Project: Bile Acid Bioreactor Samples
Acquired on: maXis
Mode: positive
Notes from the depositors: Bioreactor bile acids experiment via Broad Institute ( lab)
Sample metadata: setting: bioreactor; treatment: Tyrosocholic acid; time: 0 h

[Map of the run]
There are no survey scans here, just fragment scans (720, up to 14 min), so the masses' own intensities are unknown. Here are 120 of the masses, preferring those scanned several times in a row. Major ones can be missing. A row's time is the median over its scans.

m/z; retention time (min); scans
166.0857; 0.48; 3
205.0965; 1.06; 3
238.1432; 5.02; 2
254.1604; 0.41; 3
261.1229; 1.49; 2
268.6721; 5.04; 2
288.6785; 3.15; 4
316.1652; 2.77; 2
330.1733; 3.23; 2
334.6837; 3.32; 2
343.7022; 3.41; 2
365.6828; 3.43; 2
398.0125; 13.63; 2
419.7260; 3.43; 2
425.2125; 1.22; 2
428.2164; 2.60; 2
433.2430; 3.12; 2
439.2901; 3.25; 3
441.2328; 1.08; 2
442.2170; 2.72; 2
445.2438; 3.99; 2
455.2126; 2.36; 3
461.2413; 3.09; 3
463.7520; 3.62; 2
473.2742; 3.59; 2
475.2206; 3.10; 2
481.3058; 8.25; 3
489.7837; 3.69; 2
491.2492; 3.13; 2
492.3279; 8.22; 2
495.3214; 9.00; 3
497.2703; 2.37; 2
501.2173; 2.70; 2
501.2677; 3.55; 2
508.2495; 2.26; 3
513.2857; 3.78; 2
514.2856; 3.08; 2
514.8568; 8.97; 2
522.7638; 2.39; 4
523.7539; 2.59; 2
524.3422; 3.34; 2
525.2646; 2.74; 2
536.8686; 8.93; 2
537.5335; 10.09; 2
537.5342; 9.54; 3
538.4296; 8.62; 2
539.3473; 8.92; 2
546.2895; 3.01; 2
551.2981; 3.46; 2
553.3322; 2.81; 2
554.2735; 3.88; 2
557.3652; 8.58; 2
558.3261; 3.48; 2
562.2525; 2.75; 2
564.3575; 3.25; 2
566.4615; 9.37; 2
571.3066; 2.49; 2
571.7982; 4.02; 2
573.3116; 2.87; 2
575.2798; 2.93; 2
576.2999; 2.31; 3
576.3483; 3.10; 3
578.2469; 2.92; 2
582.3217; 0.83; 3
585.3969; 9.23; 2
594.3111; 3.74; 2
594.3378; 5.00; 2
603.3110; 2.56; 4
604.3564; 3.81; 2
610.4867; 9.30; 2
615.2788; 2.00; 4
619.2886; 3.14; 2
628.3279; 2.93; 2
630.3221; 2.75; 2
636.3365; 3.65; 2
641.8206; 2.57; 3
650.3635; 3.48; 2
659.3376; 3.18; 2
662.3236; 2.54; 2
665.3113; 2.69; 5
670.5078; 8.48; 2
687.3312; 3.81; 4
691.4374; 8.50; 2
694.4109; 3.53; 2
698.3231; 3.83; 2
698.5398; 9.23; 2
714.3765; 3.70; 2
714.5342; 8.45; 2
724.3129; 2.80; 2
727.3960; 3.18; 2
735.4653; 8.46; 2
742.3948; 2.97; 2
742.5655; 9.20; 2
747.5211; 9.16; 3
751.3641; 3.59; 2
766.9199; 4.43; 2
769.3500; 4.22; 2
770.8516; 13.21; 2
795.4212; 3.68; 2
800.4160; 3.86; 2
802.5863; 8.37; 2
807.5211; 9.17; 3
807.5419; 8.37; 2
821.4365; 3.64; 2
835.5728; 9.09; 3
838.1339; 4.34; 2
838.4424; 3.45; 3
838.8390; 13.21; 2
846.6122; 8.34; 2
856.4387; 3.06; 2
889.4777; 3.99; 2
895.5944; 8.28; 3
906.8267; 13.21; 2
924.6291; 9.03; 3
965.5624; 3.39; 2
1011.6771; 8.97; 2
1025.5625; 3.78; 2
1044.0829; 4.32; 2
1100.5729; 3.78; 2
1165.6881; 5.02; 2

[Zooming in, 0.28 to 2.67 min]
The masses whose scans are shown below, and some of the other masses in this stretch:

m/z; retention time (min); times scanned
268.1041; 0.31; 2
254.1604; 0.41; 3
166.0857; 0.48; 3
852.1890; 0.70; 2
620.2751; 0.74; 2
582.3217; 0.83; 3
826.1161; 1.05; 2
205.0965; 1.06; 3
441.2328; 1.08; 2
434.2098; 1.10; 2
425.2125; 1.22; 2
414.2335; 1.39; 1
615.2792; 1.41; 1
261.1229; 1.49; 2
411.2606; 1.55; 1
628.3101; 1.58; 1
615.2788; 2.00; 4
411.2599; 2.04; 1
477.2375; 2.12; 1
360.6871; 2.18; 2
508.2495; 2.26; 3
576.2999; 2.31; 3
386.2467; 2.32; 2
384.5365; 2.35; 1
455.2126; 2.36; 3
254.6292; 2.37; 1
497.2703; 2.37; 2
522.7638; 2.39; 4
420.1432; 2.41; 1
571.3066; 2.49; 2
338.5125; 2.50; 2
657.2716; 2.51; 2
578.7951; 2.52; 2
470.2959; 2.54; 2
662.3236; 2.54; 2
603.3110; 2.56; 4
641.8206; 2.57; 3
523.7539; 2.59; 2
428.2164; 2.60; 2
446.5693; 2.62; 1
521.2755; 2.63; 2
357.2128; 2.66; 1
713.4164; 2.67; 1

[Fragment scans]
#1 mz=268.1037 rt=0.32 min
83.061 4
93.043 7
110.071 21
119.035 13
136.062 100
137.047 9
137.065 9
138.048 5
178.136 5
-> [M+H]+ of C10H13N5O4, probably Adenosine, Nc1ncnc2c1ncn2C1OC(CO)C(O)C1O. Likely class: Purine nucleosides.
Peak formulas, by exact mass: 83.061 = C4H7N2+; 110.071 = C5H8N3+; 136.062 = C5H6N5+ protonated adenine; 137.047 = C5H5N4O+
Possible structures for C10H13N5O4 [M+H]+ (probability): Adenosine, Nc1ncnc2c1ncn2C1OC(CO)C(O)C1O, p=89%; none of these, p=11%

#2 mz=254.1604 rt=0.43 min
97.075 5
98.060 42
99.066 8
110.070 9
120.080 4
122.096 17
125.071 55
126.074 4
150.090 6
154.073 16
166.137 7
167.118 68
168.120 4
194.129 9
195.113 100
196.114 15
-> [M+H]+ of C11H19N5O2; a weak lead is Verpacamide A, NC(N)=NCCCC1NC(=O)C2CCCN2C1=O or something close to it. Likely class: Carboxylic acids and derivatives.
Peak formulas, by exact mass: 97.075 = C5H9N2+; 98.060 = C5H8NO+; 110.070 = C5H8N3+; 120.080 = C8H10N+; 122.096 = C8H12N+; 125.071 = C6H9N2O+; 154.073 = C5H8N5O+; 167.118 = C9H15N2O+; 194.129 = C10H16N3O+; 195.113 = C10H15N2O2+

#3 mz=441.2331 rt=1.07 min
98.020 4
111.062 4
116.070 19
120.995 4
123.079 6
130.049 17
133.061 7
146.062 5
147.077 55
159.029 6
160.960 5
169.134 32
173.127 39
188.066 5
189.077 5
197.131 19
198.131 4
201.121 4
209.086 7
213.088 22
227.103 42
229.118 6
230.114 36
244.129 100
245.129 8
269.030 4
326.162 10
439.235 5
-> Likely formula C20H32N4O7 ([M+H]+, ion C20H33N4O7+).
Peak formulas, by exact mass: 116.070 = C5H10NO2+; 130.049 = C5H8NO3+; 133.061 = C4H9N2O3+; 147.077 = C5H11N2O3+; 169.134 = C9H17N2O+; 173.127 = C8H17N2O2+; 188.066 = C6H10N3O4+; 197.131 = C15H17+; 201.121 = C9H17N2O3+; 209.086 = C5H13N4O5+; 213.088 = C9H13N2O4+; 227.103 = C10H15N2O4+; 229.118 = C10H17N2O4+; 230.114 = C9H16N3O4+; 244.129 = C10H18N3O4+; 245.129 = C14H17N2O2+

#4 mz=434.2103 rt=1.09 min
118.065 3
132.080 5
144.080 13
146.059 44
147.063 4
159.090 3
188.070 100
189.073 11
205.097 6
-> Likely formula C22H31N3O4S ([M+H]+, ion C22H32N3O4S+).
Peak formulas, by exact mass: 132.080 = C9H10N+; 144.080 = C10H10N+; 146.059 = C9H8NO+; 188.070 = C11H10NO2+; 205.097 = C11H13N2O2+

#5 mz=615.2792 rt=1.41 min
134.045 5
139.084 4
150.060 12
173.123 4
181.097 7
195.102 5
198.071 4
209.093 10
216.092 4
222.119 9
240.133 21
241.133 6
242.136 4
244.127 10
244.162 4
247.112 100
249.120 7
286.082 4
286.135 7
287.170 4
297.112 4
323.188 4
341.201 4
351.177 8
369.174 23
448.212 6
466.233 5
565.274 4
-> Likely formula C26H42N6O9S ([M+H]+, ion C26H43N6O9S+).
Peak formulas, by exact mass: 150.060 = C5H12NO2S+; 181.097 = C9H13N2O2+; 222.119 = C6H16N5O4+
Possible structures for C26H42N6O9S [M+H]+ (probability): CSCCC(NC(=O)C1CCCN1C(=O)C(CCC(=O)O)NC(=O)C(CCCCN)NC(=O)C1CCC(=O)N1)C(=O)O (in silico), p=21%; none of these, p=79%

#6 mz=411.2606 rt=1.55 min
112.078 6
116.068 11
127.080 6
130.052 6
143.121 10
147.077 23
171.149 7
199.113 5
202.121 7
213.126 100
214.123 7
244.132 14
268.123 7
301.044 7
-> [M+H]+ of C20H34N4O5; a weak lead is CC(C)C(N)C(=O)NC(C(=O)N1CCCC1C(=O)N1CCCC1C(=O)O)C(C)C or something close to it. Likely class: Polypeptides.
Peak formulas, by exact mass: 147.077 = C5H11N2O3+; 171.149 = C9H19N2O+; 199.113 = C14H15O+; 214.123 = C14H16NO+; 244.132 = C10H18N3O4+

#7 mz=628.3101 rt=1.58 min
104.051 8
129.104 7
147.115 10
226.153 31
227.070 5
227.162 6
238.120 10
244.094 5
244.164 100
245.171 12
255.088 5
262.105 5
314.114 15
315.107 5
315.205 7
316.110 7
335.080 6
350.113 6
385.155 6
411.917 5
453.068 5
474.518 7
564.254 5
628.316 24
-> Likely formula C27H45N7O8S ([M+H]+, ion C27H46N7O8S+).
Peak formulas, by exact mass: 147.115 = C11H15+; 244.164 = C11H22N3O3+; 385.155 = C16H25N4O5S+; 628.316 = C27H46N7O8S+ precursor
Possible structures for C27H45N7O8S [M+H]+ (probability): CSCCC(NC(=O)C(C)NC(=O)C1CCC(=O)N1)C(=O)NC(C)C(=O)N1CCCC1C(=O)NC(CCCCN)C(=O)O (in silico), p=19%; none of these, p=81%

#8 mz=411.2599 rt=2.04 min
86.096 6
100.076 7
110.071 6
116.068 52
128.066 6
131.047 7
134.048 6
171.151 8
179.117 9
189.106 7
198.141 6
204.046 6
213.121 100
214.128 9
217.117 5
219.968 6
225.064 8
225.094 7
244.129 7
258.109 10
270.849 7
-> Likely CC(C)C(N)C(=O)NC(C(=O)N1CCCC1C(=O)N1CCCC1C(=O)O)C(C)C or a close isomer (C20H34N4O5, [M+H]+). Likely class: Polypeptides.
Peak formulas, by exact mass: 86.096 = C5H12N+; 100.076 = C5H10NO+; 110.071 = C5H8N3+; 131.047 = C4H7N2O3+; 179.117 = C10H15N2O+; 217.117 = C9H17N2O4+; 244.129 = C10H18N3O4+; 258.109 = C10H16N3O5+

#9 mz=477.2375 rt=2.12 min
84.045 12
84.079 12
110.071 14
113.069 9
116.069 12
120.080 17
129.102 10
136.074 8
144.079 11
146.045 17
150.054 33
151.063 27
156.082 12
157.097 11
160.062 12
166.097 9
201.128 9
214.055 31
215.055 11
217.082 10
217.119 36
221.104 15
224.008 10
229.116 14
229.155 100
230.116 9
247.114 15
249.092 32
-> Small ions: 84.079 C5H10N+. No formula scored well. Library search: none.

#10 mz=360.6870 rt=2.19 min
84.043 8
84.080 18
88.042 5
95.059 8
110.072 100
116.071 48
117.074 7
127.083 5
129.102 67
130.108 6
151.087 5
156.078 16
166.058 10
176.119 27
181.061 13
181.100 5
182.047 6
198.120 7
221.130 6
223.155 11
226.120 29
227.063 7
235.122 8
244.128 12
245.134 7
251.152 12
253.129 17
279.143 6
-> Small ions: 116.071 C5H10NO2+, 84.080 C5H10N+. No formula scored well. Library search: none.

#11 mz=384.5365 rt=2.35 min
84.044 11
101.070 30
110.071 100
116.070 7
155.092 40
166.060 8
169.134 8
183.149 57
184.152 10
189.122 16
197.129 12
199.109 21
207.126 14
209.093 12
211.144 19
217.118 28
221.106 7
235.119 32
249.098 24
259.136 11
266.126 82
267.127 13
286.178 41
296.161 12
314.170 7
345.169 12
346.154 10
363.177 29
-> Small ions: 116.070 C5H10NO2+, 101.070 C4H9N2O+. No formula scored well. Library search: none.

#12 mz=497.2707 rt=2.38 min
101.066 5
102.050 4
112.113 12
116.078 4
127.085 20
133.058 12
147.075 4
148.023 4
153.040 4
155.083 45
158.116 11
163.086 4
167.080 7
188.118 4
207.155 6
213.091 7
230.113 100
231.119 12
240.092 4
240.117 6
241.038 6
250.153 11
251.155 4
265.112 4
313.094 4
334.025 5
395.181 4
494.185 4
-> [M+H]+ of C22H36N6O7; a weak lead is CCC(C)C(NC(=O)C1CCCN1C(=O)CN)C(=O)N1CCCC1C(=O)NC(CC(N)=O)C(=O)O or something close to it. Likely class: Polypeptides. This scan alone may not settle the call.
Peak formulas, by exact mass: 112.113 = C7H14N+; 127.085 = C6H11N2O+; 155.083 = C7H11N2O2+; 167.080 = C8H11N2O2+; 207.155 = C6H19N6O2+; 213.091 = C14H13O2+; 230.113 = C9H16N3O4+; 240.092 = C5H14N5O6+; 240.117 = C7H18N3O6+; 265.112 = C8H17N4O6+

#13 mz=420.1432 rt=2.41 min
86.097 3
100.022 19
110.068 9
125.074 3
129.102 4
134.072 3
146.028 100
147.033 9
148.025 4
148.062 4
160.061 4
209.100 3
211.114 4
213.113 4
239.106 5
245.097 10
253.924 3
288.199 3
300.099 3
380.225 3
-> Likely formula C16H25N3O8S ([M+H]+, ion C16H26N3O8S+).
Peak formulas, by exact mass: 100.022 = C4H6NS+; 146.028 = C5H8NO2S+; 148.062 = C5H10NO4+; 239.106 = C8H19N2O4S+

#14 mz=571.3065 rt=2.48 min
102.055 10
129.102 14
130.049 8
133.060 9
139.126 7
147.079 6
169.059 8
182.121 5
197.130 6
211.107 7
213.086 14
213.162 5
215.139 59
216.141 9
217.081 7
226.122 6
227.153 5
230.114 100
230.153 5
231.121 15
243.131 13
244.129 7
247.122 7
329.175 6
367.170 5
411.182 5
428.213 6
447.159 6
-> Best ion formula, uncertain: C25H43N6O9+.
Peak formulas, by exact mass: 102.055 = C4H8NO2+; 129.102 = C6H13N2O+; 130.049 = C5H8NO3+; 133.060 = C4H9N2O3+; 211.107 = C10H15N2O3+; 213.162 = C16H21+; 215.139 = C10H19N2O3+; 226.122 = C15H16NO+; 230.114 = C9H16N3O4+; 230.153 = C15H20NO+; 244.129 = C10H18N3O4+; 247.122 = C17H15N2+
Possible structures for C25H42N6O9 [M+H]+ (probability): CCC(C)C(NC(=O)C(N)CCC(=O)O)C(=O)NC(C(=O)N1CCCC1C(=O)NC(CC(N)=O)C(=O)O)C(C)C, p=29%; none of these, p=71%

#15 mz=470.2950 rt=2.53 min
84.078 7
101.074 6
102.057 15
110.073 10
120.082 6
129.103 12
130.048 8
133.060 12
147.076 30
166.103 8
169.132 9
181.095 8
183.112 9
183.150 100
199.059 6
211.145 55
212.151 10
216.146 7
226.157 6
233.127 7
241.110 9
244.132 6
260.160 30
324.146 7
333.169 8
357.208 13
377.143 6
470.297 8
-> Likely formula C22H39N5O6 ([M+H]+, ion C22H40N5O6+). Likely class: Polypeptides. This scan alone may not settle the call.
Peak formulas, by exact mass: 120.082 = C8H10N+; 129.103 = C6H13N2O+; 133.060 = C4H9N2O3+; 147.076 = C5H11N2O3+; 183.112 = C9H15N2O2+; 183.150 = C10H19N2O+; 211.145 = C11H19N2O2+; 216.146 = C8H18N5O2+; 241.110 = C13H13N4O+; 260.160 = C11H22N3O4+; 324.146 = C16H22NO6+; 333.169 = C19H25O5+; 470.297 = C22H40N5O6+ precursor

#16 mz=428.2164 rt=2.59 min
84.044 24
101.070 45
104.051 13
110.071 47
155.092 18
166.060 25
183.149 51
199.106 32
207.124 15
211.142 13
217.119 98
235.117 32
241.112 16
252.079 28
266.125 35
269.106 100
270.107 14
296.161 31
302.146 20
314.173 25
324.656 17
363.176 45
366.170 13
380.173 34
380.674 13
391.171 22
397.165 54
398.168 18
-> Small ions: 101.070 C4H9N2O+. Ranked ion formulas (unconfirmed): C23H30N3O5+, score 0.12. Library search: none.

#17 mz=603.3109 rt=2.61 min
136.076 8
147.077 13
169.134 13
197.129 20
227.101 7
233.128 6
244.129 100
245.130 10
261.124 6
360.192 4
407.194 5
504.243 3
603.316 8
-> Likely CC(C)C(N)C(=O)N1CCCC1C(=O)NC(Cc1ccc(O)cc1)C(=O)N1CCCC1C(=O)NC(CCC(N)=O)C(=O)O or a close isomer (C29H42N6O8, [M+H]+). Likely class: Polypeptides.
Peak formulas, by exact mass: 136.076 = C8H10NO+; 147.077 = C5H11N2O3+; 169.134 = C9H17N2O+; 197.129 = C10H17N2O2+; 233.128 = C13H17N2O2+; 244.129 = C10H18N3O4+; 261.124 = C14H17N2O3+; 603.316 = C29H43N6O8+ precursor

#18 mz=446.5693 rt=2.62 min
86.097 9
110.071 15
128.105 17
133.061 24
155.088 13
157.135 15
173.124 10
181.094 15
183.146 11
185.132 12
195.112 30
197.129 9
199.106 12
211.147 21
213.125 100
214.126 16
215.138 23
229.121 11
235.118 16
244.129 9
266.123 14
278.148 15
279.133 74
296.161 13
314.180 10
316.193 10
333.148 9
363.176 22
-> Small ions: 157.135 C8H17N2O+, 86.097 C5H12N+. No formula scored well. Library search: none.

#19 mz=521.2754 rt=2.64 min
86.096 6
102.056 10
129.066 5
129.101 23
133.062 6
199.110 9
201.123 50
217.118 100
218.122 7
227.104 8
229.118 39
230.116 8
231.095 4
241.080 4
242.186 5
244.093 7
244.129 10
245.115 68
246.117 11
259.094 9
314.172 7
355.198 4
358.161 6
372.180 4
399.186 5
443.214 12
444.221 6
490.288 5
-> Small ions: 102.056 C4H8NO2+, 86.096 C5H12N+. No formula scored well. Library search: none.

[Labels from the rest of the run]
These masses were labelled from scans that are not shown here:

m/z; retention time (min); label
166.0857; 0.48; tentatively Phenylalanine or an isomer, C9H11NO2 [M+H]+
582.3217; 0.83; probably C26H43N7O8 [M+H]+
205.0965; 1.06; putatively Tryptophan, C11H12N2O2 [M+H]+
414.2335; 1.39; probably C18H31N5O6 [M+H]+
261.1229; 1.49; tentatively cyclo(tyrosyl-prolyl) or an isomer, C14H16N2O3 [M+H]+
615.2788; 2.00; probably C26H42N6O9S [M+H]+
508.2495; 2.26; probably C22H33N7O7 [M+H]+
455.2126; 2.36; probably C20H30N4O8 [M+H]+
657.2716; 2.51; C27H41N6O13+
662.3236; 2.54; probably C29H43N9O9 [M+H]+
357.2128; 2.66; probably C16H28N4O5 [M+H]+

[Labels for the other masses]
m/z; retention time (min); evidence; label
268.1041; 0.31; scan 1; likely Adenosine, C10H13N5O4 [M+H]+
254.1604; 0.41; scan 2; tentatively Verpacamide A or an isomer, C11H19N5O2 [M+H]+
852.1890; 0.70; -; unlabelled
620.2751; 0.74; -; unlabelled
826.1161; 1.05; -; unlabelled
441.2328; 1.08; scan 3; probably C20H32N4O7 [M+H]+
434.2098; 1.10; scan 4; probably C22H31N3O4S [M+H]+
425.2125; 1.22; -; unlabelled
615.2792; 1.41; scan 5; probably C26H42N6O9S [M+H]+
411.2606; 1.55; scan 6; tentatively CC(C)C(N)C(=O)NC(C(=O)N1CCCC1C(=O)N1CCCC1C(=O)O)C(C)C or an isomer, C20H34N4O5 [M+H]+
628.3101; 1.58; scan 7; probably C27H45N7O8S [M+H]+
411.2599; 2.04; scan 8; likely CC(C)C(N)C(=O)NC(C(=O)N1CCCC1C(=O)N1CCCC1C(=O)O)C(C)C or an isomer, C20H34N4O5 [M+H]+
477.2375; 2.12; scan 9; unlabelled
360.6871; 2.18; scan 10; unlabelled
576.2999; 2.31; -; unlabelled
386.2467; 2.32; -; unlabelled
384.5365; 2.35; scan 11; unlabelled
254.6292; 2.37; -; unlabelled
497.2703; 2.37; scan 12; tentatively CCC(C)C(NC(=O)C1CCCN1C(=O)CN)C(=O)N1CCCC1C(=O)NC(CC(N)=O)C(=O)O or an isomer, C22H36N6O7 [M+H]+
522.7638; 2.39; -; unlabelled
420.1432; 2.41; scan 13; probably C16H25N3O8S [M+H]+
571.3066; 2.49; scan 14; tentatively C25H43N6O9+
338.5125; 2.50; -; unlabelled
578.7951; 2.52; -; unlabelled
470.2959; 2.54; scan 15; probably C22H39N5O6 [M+H]+
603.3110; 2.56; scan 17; likely CC(C)C(N)C(=O)N1CCCC1C(=O)NC(Cc1ccc(O)cc1)C(=O)N1CCCC1C(=O)NC(CCC(N)=O)C(=O)O or an isomer, C29H42N6O8 [M+H]+
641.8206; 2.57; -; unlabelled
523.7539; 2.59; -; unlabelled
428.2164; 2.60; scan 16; unlabelled
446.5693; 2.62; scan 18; unlabelled
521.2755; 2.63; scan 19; unlabelled
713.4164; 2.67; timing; probably [2M+H]+ of the molecule that gives 357.2128 (C16H28N4O5)

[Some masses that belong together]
- At 2.66 min, 2 masses probably come from one molecule, C16H28N4O5: 357.2128 [M+H]+ and 713.4164 [2M+H]+.